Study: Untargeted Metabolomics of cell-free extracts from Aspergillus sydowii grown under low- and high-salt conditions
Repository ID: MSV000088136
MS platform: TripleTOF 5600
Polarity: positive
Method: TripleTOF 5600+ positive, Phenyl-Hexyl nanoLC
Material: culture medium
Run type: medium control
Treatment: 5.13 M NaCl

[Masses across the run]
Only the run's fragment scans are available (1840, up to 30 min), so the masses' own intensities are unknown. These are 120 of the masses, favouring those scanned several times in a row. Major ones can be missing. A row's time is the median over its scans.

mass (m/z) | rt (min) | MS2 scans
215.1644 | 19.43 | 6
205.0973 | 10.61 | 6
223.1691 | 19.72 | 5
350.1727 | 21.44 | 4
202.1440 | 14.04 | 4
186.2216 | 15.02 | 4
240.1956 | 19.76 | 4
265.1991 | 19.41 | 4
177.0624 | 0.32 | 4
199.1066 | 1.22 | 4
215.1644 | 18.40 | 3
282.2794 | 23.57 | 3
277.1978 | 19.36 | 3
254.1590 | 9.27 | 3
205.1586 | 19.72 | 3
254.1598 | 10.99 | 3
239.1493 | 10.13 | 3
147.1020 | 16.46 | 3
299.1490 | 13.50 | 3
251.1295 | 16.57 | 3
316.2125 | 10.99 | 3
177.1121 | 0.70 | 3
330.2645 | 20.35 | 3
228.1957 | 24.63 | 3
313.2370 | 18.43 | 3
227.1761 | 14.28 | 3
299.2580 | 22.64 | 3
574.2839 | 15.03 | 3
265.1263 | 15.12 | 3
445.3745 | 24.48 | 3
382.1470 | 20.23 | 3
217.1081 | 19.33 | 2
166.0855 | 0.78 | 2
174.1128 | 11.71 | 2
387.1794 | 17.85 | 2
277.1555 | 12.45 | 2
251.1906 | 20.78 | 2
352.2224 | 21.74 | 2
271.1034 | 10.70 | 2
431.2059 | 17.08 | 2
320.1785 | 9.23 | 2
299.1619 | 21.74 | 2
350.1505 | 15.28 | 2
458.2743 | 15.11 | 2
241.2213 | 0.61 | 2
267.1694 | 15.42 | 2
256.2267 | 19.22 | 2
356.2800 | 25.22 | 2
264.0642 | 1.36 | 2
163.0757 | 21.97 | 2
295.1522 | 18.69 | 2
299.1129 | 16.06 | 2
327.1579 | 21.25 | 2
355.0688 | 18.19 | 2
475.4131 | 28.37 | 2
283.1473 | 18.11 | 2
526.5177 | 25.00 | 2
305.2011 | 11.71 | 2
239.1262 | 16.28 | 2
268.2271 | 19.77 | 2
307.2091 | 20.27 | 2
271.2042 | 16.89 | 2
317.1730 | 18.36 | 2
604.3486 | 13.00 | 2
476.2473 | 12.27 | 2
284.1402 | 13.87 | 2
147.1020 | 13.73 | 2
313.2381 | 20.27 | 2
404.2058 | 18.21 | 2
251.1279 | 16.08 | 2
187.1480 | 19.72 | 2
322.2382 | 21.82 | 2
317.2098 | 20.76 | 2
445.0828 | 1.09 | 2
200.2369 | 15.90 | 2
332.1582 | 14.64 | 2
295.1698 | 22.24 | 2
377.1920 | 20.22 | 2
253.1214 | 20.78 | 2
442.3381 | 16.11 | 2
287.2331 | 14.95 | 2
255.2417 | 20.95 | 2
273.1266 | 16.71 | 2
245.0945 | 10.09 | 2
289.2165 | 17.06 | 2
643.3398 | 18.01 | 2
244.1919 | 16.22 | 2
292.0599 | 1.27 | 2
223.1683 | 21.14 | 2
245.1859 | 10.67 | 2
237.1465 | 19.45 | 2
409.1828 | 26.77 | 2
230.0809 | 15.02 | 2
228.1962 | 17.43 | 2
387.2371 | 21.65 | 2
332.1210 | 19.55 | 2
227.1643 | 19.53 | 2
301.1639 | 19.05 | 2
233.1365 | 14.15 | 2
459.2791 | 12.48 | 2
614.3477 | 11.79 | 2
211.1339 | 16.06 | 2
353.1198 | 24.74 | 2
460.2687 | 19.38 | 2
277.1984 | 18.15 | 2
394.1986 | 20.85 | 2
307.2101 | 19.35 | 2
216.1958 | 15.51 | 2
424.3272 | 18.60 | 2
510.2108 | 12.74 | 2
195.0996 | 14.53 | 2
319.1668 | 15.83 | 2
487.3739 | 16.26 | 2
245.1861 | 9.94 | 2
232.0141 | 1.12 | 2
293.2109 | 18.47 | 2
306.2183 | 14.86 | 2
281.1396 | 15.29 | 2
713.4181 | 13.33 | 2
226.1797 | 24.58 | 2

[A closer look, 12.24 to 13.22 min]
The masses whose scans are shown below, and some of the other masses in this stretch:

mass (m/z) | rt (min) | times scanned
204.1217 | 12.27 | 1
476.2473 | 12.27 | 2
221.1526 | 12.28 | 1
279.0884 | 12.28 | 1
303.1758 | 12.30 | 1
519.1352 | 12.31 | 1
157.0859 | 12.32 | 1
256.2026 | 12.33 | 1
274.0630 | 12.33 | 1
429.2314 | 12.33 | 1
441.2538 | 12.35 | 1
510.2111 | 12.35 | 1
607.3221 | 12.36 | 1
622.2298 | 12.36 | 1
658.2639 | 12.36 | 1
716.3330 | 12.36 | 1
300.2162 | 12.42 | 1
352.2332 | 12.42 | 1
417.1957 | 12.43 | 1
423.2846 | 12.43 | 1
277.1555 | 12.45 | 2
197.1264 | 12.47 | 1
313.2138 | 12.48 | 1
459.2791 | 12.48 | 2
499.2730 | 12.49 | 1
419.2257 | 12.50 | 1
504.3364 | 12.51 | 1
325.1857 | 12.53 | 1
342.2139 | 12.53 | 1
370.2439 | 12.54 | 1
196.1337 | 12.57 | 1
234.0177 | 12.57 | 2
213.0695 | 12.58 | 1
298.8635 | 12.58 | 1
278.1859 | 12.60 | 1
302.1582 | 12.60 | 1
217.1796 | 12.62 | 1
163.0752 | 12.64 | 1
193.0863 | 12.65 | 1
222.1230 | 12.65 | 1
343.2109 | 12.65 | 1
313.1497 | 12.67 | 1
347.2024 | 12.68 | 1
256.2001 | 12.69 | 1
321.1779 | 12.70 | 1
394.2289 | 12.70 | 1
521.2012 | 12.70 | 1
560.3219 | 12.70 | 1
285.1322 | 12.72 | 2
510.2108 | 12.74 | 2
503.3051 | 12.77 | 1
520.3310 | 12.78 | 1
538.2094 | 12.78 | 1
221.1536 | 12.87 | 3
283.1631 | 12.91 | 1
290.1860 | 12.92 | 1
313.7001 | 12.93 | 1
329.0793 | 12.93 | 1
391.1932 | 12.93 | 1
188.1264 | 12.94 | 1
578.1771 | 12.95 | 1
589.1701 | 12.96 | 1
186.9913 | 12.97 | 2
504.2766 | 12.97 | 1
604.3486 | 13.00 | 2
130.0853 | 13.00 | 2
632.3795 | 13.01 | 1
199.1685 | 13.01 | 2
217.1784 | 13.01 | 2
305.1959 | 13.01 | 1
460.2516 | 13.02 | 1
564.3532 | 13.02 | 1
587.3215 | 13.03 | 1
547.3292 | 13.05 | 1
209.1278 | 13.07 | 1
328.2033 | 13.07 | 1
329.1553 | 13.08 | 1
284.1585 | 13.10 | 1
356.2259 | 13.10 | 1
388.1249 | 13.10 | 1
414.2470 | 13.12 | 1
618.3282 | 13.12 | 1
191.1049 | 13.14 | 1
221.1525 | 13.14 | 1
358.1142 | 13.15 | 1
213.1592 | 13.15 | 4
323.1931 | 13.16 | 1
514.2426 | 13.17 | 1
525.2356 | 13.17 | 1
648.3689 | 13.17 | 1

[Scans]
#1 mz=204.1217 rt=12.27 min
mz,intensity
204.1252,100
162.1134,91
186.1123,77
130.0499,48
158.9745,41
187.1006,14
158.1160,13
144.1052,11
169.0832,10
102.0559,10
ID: Ion formula probably C9H18NO4+. This scan alone may not settle the call. (p = 0.88).
Peaks:
102.0559: C4H8NO2+
130.0499: C5H8NO3+ (loss of C4H10O)
162.1134: C7H16NO3+ (loss of C2H2O)
186.1123: C9H16NO3+ (loss of H2O)
204.1252: C9H18NO4+ precursor

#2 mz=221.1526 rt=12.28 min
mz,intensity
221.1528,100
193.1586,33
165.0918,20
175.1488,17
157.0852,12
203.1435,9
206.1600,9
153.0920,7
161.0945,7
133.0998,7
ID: Likely formula C14H20O2 ([M+H]+, ion C14H21O2+). (p = 0.94).
Peaks:
153.0920: C9H13O2+ (loss of C5H8)
165.0918: C10H13O2+ (loss of C4H8)
175.1488: C13H19+ (loss of CH2O2)
193.1586: C13H21O+ (loss of CO)
203.1435: C14H19O+ (loss of H2O)
221.1528: C14H21O2+ precursor
Structure candidates for C14H20O2 [M+H]+, most likely first:
2,6-Di-tert-butyl-1,4-benzoquinone, CC(C)(C)C1=CC(=O)C=C(C(C)(C)C)C1=O 0.16
3,5-Di-tert-butyl-o-benzoquinone, CC(C)(C)C1=CC(=O)C(=O)C(C(C)(C)C)=C1 0.11
CC(C)(C)C1=CC(=O)C(C(C)(C)C)=CC1=O 0.05
something else 0.68

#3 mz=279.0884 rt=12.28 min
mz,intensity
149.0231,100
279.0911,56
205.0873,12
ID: Losses from the precursor: C2H2O3 to 205.0873. Candidate ion formulas, none certain: C14H16ClN2O2+, score 0.30; C14H15O6+, score 0.28. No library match.

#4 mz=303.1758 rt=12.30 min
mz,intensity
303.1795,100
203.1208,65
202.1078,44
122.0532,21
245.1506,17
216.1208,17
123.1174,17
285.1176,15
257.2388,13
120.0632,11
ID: Fragments with one fitting formula: 123.1174 C9H15+. No confident formula. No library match.

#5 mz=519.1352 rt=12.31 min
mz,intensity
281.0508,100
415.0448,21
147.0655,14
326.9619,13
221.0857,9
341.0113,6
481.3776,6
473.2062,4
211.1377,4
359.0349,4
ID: Likely siloxane background ion. (p = 0.95)

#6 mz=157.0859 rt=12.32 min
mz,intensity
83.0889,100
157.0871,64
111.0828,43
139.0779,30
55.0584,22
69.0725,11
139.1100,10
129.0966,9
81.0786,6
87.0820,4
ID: Composition C8H13O3+; not identified further. Another ion of the same compound would help confirm this. Some main peaks are unassigned, so the spectrum may be mixed.

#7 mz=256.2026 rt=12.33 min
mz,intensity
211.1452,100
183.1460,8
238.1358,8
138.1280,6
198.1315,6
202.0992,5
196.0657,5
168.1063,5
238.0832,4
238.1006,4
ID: Losses from the precursor: C2H7N to 211.1452. Fragments with one fitting formula: 138.1280 C9H16N+. Candidate ion formulas, none certain: C13H26N3O2+, score 0.14. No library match.

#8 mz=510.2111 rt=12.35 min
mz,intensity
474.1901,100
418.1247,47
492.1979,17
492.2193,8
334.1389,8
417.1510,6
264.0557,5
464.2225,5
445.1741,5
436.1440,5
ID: Ion formula probably C28H32NO8+. (p = 0.57).
Peaks:
436.1440: C24H22NO7+ (loss of C4H10O)
474.1901: C28H28NO6+ (loss of 2 H2O)
492.1979: C28H30NO7+ (loss of H2O)

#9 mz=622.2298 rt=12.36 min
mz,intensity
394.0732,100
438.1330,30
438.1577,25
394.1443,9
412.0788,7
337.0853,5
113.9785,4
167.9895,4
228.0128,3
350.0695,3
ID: Candidate ion formulas, none certain: C31H37NNaO11+, score 0.09. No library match.

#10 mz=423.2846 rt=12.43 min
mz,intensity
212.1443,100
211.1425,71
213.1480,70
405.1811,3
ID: The ion at 212.1443 would be the monomer if this is a proton-bound dimer. Candidate ion formulas, none certain: C23H39N2O5+, score 0.24. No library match.

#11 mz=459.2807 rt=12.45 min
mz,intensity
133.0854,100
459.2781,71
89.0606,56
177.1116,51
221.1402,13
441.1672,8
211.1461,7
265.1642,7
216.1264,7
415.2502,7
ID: C20H42O11, [M+H]+: decaethylene glycol or an isomer (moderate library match). OCCOCCOCCOCCOCCOCCOCCOCCOCCOCCO. Belongs to Organic oxygen compounds > Organooxygen compounds.
Peaks:
89.0606: C4H9O2+
133.0854: C6H13O3+
177.1116: C8H17O4+
221.1402: C10H21O5+
265.1642: C12H25O6+
459.2781: C20H43O11+ precursor

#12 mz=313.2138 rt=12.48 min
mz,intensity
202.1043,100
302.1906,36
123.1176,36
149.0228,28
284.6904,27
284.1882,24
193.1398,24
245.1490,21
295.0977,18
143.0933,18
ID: Fragments with one fitting formula: 123.1176 C9H15+. No confident formula. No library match.

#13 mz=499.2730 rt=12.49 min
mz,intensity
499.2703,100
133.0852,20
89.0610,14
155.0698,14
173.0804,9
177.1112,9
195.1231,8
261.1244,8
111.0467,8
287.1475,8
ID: Fragments with one fitting formula: 89.0610 C4H9O2+. Possible markers: 89.0610 (polyethylene glycol unit). No confident formula. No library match.

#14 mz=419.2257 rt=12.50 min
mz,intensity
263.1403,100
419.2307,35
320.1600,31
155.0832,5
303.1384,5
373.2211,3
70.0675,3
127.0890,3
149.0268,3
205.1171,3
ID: Likely formula C21H30N4O5 ([M+H]+, ion C21H31N4O5+). (p = 0.95). Likely class: Polypeptides.
Peaks:
155.0832: C7H11N2O2+
263.1403: C14H19N2O3+
320.1600: C16H22N3O4+ (loss of C5H9NO)
419.2307: C21H31N4O5+ precursor
Structure candidates for C21H30N4O5 [M+H]+, most likely first:
CC(C)C(N)C(=O)NCC(=O)N1CCCC1C(=O)NC(Cc1ccccc1)C(=O)O (in silico) 0.22
something else 0.78

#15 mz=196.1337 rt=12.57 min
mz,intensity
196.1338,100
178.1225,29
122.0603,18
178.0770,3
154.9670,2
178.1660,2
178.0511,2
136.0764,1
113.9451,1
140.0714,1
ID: Composition C11H18NO2+; not identified further. (p = 0.99).
Peaks:
122.0603: C7H8NO+ (loss of C4H10O)
136.0764: C8H10NO+ (loss of C3H8O)
140.0714: C7H10NO2+ (loss of C4H8)
178.1225: C11H16NO+ (loss of H2O)
196.1338: C11H18NO2+ precursor

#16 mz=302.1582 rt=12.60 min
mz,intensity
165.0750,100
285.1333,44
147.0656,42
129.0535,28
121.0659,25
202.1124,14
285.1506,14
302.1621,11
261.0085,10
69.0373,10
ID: Composition C14H24NO6+; not identified further. (p = 0.98).
Peaks:
121.0659: C8H9O+
129.0535: C6H9O3+
147.0656: C6H11O4+
165.0750: C6H13O5+
285.1333: C14H21O6+ (loss of NH3)
302.1621: C14H24NO6+ precursor

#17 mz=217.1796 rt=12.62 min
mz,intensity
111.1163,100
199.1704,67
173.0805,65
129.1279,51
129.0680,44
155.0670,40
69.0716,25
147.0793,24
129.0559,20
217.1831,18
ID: Likely formula C12H24O3 ([M+H]+, ion C12H25O3+). (p = 0.94).
Peaks:
69.0716: C5H9+
111.1163: C8H15+
129.1279: C8H17O+ (loss of C4H8O2)
199.1704: C12H23O2+ (loss of H2O)
Structure candidates for C12H24O3 [M+H]+, most likely first:
CC(C)C(=O)OCC(C)(C)C(O)C(C)C 0.20
3-hydroxy-2,4,4-trimethylpentyl 2-methylpropanoate, CC(C)C(=O)OCC(C)C(O)C(C)(C)C 0.03
Propanoic acid, 2-methyl-, 2-ethyl-3-hydroxyhexyl ester, CCCC(O)C(CC)COC(=O)C(C)C 0.03
something else 0.74

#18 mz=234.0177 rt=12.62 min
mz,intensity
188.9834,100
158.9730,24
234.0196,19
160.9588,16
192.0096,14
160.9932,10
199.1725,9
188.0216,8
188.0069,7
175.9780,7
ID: Likely inorganic or metal-containing ion. This scan alone may not settle the call. (p = 0.76)

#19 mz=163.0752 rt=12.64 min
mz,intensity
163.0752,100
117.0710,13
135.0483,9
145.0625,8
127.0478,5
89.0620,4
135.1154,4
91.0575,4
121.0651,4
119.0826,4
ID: Ion formula probably C10H11O2+. This scan alone may not settle the call.

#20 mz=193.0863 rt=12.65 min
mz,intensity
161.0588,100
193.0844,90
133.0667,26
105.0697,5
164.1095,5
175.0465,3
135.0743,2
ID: Composition C11H13O3+; not identified further. (p = 1.00). Likely class: Phenols.
Peaks:
105.0697: C8H9+ (loss of C3H4O3)
133.0667: C9H9O+ (loss of C2H4O2)
161.0588: C10H9O2+ (loss of CH4O)
193.0844: C11H13O3+ precursor

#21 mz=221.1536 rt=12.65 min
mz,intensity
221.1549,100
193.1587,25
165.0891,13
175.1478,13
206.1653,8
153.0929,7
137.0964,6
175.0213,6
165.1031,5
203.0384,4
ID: Likely formula C14H20O2 ([M+H]+, ion C14H21O2+). This scan alone may not settle the call. (p = 0.79).
Peaks:
137.0964: C9H13O+ (loss of C5H8O)
153.0929: C9H13O2+ (loss of C5H8)
175.1478: C13H19+ (loss of CH2O2)
193.1587: C13H21O+ (loss of CO)
221.1549: C14H21O2+ precursor
Structure candidates for C14H20O2 [M+H]+, most likely first:
2,6-Di-tert-butyl-1,4-benzoquinone, CC(C)(C)C1=CC(=O)C=C(C(C)(C)C)C1=O 0.24
3,5-Di-tert-butyl-o-benzoquinone, CC(C)(C)C1=CC(=O)C(=O)C(C(C)(C)C)=C1 0.08
CC(C)(C)C1=CC(=O)C(C(C)(C)C)=CC1=O 0.05
something else 0.63

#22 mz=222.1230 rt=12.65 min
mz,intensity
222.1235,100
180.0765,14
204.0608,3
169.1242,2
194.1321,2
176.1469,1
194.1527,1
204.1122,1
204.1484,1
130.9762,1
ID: Losses from the precursor: C3H6 to 180.0765. Fragments with one fitting formula: 169.1242 C10H17O2+. Candidate ion formulas, none certain: C11H16N3O2+, score 0.24. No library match.

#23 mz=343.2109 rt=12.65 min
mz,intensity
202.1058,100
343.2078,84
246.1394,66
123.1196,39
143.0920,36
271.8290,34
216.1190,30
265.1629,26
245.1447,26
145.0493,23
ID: Losses from the precursor: C6H6 to 265.1629. Fragments with one fitting formula: 143.0920 C5H11N4O+. No confident formula. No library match.

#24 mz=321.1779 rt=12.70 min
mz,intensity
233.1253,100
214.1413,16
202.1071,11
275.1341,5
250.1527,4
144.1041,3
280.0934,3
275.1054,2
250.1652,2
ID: Candidate ion formulas, none certain: C12H25N4O6+, score 0.09. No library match.

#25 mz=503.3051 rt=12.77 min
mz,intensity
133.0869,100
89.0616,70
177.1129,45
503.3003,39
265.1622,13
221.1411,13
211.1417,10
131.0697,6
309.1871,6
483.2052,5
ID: [M+H]+ of C22H46O12, probably undecaethylene glycol, OCCOCCOCCOCCOCCOCCOCCOCCOCCOCCOCCO. (p = 0.85). Likely class: Organooxygen compounds. This scan alone may not settle the call.
Peaks:
131.0697: C6H11O3+
133.0869: C6H13O3+ from *CCOCCOCCO
177.1129: C8H17O4+ from *CCOCCOCCOCCO
Structure candidates for C22H46O12 [M+H]+, most likely first:
undecaethylene glycol, OCCOCCOCCOCCOCCOCCOCCOCCOCCOCCOCCO 0.85
something else 0.15

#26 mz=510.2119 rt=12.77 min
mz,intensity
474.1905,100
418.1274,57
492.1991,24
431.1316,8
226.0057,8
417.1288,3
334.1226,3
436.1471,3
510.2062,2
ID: Ion formula probably C28H32NO8+. (p = 0.57).
Peaks:
474.1905: C28H28NO6+ (loss of 2 H2O)
492.1991: C28H30NO7+ (loss of H2O)

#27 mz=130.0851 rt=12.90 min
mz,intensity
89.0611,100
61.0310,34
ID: Composition C6H12NO2+; not identified further. This scan alone may not settle the call. (p = 0.96).
Peaks:
89.0611: C4H9O2+ (loss of C2H3N)

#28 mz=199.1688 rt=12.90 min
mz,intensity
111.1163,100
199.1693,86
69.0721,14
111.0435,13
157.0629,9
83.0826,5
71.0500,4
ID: Composition C12H23O2+; not identified further. (p = 0.92).
Peaks:
111.1163: C8H15+ (loss of C4H8O2)
199.1693: C12H23O2+ precursor

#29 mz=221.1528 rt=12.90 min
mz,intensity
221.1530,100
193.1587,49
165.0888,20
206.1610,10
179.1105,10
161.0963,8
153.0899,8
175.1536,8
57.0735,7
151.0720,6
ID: Likely formula C14H20O2 ([M+H]+, ion C14H21O2+). This scan alone may not settle the call. (p = 0.89).
Peaks:
153.0899: C9H13O2+ (loss of C5H8)
161.0963: C11H13O+ (loss of C3H8O)
193.1587: C13H21O+ (loss of CO)
221.1530: C14H21O2+ precursor
Structure candidates for C14H20O2 [M+H]+, most likely first:
2,6-Di-tert-butyl-1,4-benzoquinone, CC(C)(C)C1=CC(=O)C=C(C(C)(C)C)C1=O 0.27
3,5-Di-tert-butyl-o-benzoquinone, CC(C)(C)C1=CC(=O)C(=O)C(C(C)(C)C)=C1 0.10
CC(C)(C)C1=CC(=O)C(C(C)(C)C)=CC1=O 0.04
something else 0.59

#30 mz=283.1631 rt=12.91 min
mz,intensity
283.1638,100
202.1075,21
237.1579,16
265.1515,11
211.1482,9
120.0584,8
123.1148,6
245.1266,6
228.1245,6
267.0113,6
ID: Losses from the precursor: H2O to 265.1515, CH2O2 to 237.1579. No confident formula. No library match.

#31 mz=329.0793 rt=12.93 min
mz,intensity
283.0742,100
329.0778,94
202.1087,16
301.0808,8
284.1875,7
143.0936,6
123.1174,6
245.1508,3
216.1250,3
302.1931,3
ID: Losses from the precursor: CH2O2 to 283.0742. Fragments with one fitting formula: 123.1174 C9H15+. Candidate ion formulas, none certain: C13H17N2O6S+, score 0.48. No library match.

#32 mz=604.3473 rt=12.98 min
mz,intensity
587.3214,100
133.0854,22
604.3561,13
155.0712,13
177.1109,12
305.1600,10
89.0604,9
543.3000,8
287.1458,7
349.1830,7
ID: Likely formula C26H50O14 ([M+NH4]+, ion C26H54NO14+).

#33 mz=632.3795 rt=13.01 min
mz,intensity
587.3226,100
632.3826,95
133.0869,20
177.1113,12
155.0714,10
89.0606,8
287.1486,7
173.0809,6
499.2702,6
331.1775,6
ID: Losses from the precursor: C2H7N to 587.3226. Fragments with one fitting formula: 89.0606 C4H9O2+. Candidate ion formulas, none certain: C35H54NO9+, score 0.14. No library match.

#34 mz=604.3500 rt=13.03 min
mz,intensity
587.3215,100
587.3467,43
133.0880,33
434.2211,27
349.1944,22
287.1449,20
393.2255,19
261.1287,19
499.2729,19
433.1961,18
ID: Ion formula probably C26H54NO14+. This scan alone may not settle the call. (p = 0.90).
Peaks:
261.1287: C19H17O+
287.1449: C21H19O+
433.1961: C16H33O13+
434.2211: C16H36NO12+
499.2729: C22H43O12+

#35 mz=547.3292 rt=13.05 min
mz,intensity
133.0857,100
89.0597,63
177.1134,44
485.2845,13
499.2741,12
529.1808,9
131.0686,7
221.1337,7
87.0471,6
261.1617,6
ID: [M+H]+ of C24H50O13, probably dodecaethylene glycol, OCCOCCOCCOCCOCCOCCOCCOCCOCCOCCOCCOCCO. (p = 0.79). Likely class: Organooxygen compounds.
Peaks:
89.0597: C4H9O2+ from *CCOCCO
133.0857: C6H13O3+ from *CCOCCOCCO
177.1134: C8H17O4+ from *CCOCCOCCOCCO
221.1337: C17H17+
499.2741: C22H43O12+
Structure candidates for C24H50O13 [M+H]+, most likely first:
dodecaethylene glycol, OCCOCCOCCOCCOCCOCCOCCOCCOCCOCCOCCOCCO 0.79
something else 0.21

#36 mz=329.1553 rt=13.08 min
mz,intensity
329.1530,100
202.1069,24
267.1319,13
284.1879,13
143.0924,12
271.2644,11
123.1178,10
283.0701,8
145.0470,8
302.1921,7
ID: Fragments with one fitting formula: 123.1178 C9H15+. No confident formula. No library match.

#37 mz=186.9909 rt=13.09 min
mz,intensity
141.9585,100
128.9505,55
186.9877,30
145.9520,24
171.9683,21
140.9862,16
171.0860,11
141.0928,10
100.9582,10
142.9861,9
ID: Likely inorganic or metal-containing ion. (p = 0.80)

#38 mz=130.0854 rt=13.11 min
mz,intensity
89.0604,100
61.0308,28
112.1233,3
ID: Composition C6H12NO2+; not identified further. (p = 1.00).
Peaks:
89.0604: C4H9O2+ (loss of C2H3N)

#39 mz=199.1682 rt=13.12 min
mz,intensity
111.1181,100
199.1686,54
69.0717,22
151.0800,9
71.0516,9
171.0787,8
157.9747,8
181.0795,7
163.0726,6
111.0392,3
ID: Ion formula probably C12H23O2+. This scan alone may not settle the call. (p = 0.83).
Peaks:
111.1181: C8H15+ (loss of C4H8O2)
199.1686: C12H23O2+ precursor

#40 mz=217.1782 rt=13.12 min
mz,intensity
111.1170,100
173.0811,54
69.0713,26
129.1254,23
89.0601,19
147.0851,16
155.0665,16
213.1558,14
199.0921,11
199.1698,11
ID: Likely formula C12H24O3 ([M+H]+, ion C12H25O3+). (p = 0.92).
Peaks:
69.0713: C5H9+
111.1170: C8H15+
199.1698: C12H23O2+ (loss of H2O)
Structure candidates for C12H24O3 [M+H]+, most likely first:
CC(C)C(=O)OCC(C)(C)C(O)C(C)C 0.20
3-hydroxy-2,4,4-trimethylpentyl 2-methylpropanoate, CC(C)C(=O)OCC(C)C(O)C(C)(C)C 0.03
Propanoic acid, 2-methyl-, 2-ethyl-3-hydroxyhexyl ester, CCCC(O)C(CC)COC(=O)C(C)C 0.03
something else 0.74

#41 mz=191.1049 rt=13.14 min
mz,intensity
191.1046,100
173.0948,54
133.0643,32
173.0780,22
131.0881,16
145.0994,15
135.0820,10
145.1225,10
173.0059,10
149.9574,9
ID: Losses from the precursor: H2O to 173.0948, CH2O2 to 145.0994. No confident formula. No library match.

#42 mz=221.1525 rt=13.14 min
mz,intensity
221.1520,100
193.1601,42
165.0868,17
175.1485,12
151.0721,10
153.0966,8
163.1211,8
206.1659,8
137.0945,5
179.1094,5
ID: Ion formula probably C14H21O2+. This scan alone may not settle the call.

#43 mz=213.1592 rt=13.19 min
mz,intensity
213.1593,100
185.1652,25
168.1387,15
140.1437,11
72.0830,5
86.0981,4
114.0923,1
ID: Ion formula probably C11H21N2O2+. (p = 0.82). Likely class: Carboxylic acids and derivatives.
Peaks:
86.0981: C5H12N+
140.1437: C9H18N+ (loss of C2H3NO2)
168.1387: C10H18NO+ (loss of CH3NO)
185.1652: C10H21N2O+ (loss of CO)
213.1593: C11H21N2O2+ precursor

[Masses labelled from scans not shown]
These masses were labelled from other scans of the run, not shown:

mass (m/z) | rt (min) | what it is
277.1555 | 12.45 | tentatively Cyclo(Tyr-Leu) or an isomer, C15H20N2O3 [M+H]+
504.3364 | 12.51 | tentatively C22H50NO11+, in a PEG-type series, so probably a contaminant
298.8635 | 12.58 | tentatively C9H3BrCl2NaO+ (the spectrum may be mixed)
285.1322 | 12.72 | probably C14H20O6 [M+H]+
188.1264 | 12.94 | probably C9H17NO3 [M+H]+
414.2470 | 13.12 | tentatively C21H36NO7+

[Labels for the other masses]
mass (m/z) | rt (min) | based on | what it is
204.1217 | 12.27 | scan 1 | tentatively C9H18NO4+
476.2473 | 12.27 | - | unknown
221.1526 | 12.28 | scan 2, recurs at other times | probably C14H20O2 [M+H]+ (perhaps background, or a peak's tail)
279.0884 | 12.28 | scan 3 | unknown
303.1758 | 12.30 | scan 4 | unknown
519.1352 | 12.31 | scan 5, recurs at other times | probably a siloxane background ion (perhaps background, or a peak's tail)
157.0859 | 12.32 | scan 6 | probably C8H13O3+ (the spectrum may be mixed)
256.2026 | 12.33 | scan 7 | unknown
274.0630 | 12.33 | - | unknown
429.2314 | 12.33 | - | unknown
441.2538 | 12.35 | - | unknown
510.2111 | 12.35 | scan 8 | tentatively C28H32NO8+
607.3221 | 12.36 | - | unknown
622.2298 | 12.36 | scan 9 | unknown
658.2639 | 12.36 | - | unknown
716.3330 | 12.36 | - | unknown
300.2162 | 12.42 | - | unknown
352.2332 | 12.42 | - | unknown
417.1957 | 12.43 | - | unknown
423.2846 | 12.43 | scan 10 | unknown
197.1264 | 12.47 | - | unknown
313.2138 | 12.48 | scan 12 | unknown
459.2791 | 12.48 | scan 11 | tentatively decaethylene glycol or an isomer, C20H42O11 [M+H]+, usually a lab contaminant
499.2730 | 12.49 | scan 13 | unknown
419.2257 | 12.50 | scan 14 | probably C21H30N4O5 [M+H]+
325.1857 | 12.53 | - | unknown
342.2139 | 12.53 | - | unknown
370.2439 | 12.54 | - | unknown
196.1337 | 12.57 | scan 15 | C11H18NO2+
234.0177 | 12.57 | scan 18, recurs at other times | probably an inorganic or metal-containing ion (perhaps background, or a peak's tail)
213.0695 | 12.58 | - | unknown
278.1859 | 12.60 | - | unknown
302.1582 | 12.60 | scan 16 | C14H24NO6+
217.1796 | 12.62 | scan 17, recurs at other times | probably C12H24O3 [M+H]+ (perhaps background, or a peak's tail)
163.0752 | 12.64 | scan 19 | tentatively C10H11O2+
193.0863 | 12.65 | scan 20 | C11H13O3+
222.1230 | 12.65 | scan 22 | unknown
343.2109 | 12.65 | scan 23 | unknown
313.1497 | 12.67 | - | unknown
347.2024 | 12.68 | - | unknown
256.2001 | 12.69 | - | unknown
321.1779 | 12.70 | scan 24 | unknown
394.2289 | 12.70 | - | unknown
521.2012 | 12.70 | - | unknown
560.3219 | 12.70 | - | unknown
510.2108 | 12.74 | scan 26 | tentatively C28H32NO8+
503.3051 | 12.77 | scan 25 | likely undecaethylene glycol, C22H46O12 [M+H]+, usually a lab contaminant
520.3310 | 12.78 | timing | probably [M+NH4]+ of the molecule that gives 503.3051 (likely undecaethylene glycol), usually a lab contaminant
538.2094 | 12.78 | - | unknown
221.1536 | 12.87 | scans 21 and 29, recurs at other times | probably C14H20O2 [M+H]+ (perhaps background, or a peak's tail)
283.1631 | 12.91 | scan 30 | unknown
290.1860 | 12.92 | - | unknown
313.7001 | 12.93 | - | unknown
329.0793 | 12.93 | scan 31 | unknown
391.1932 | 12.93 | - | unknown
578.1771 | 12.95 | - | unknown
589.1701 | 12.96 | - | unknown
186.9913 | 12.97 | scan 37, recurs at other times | probably an inorganic or metal-containing ion (perhaps background, or a peak's tail)
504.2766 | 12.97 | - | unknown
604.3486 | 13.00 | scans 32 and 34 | probably C26H50O14 [M+NH4]+
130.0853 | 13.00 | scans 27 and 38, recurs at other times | probably C6H12NO2+ (perhaps background, or a peak's tail)
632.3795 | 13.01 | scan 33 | unknown
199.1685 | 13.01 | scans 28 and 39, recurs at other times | C12H23O2+ (perhaps background, or a peak's tail)
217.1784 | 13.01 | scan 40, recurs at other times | probably C12H24O3 [M+H]+ (perhaps background, or a peak's tail)
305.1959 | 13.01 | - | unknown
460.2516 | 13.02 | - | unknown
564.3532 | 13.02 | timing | probably [M+NH4]+ of the molecule that gives 547.3292 (likely dodecaethylene glycol), usually a lab contaminant
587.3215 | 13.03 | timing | probably [M+H]+ of the molecule that gives 604.3486 (C26H50O14)
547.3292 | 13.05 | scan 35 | likely dodecaethylene glycol, C24H50O13 [M+H]+, usually a lab contaminant
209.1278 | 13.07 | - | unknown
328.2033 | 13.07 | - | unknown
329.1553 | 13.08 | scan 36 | unknown
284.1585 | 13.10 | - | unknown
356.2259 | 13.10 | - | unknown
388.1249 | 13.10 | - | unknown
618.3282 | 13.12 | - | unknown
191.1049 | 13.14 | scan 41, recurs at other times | unknown (perhaps background, or a peak's tail)
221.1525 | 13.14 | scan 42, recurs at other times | tentatively C14H21O2+ (perhaps background, or a peak's tail)
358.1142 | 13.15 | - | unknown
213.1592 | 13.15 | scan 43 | tentatively C11H21N2O2+
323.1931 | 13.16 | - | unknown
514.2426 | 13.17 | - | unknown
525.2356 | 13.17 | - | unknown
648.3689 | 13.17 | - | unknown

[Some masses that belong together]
- At 12.77 min, 2 masses probably come from one molecule, likely undecaethylene glycol (C22H46O12), usually a lab contaminant: 503.3051 [M+H]+ and 520.3310 [M+NH4]+.
- At 13.00 min, 2 masses probably come from one molecule, C26H50O14: 604.3486 [M+NH4]+ and 587.3215 [M+H]+.
- At 13.05 min, 2 masses probably come from one molecule, likely dodecaethylene glycol (C24H50O13), usually a lab contaminant: 547.3292 [M+H]+ and 564.3532 [M+NH4]+.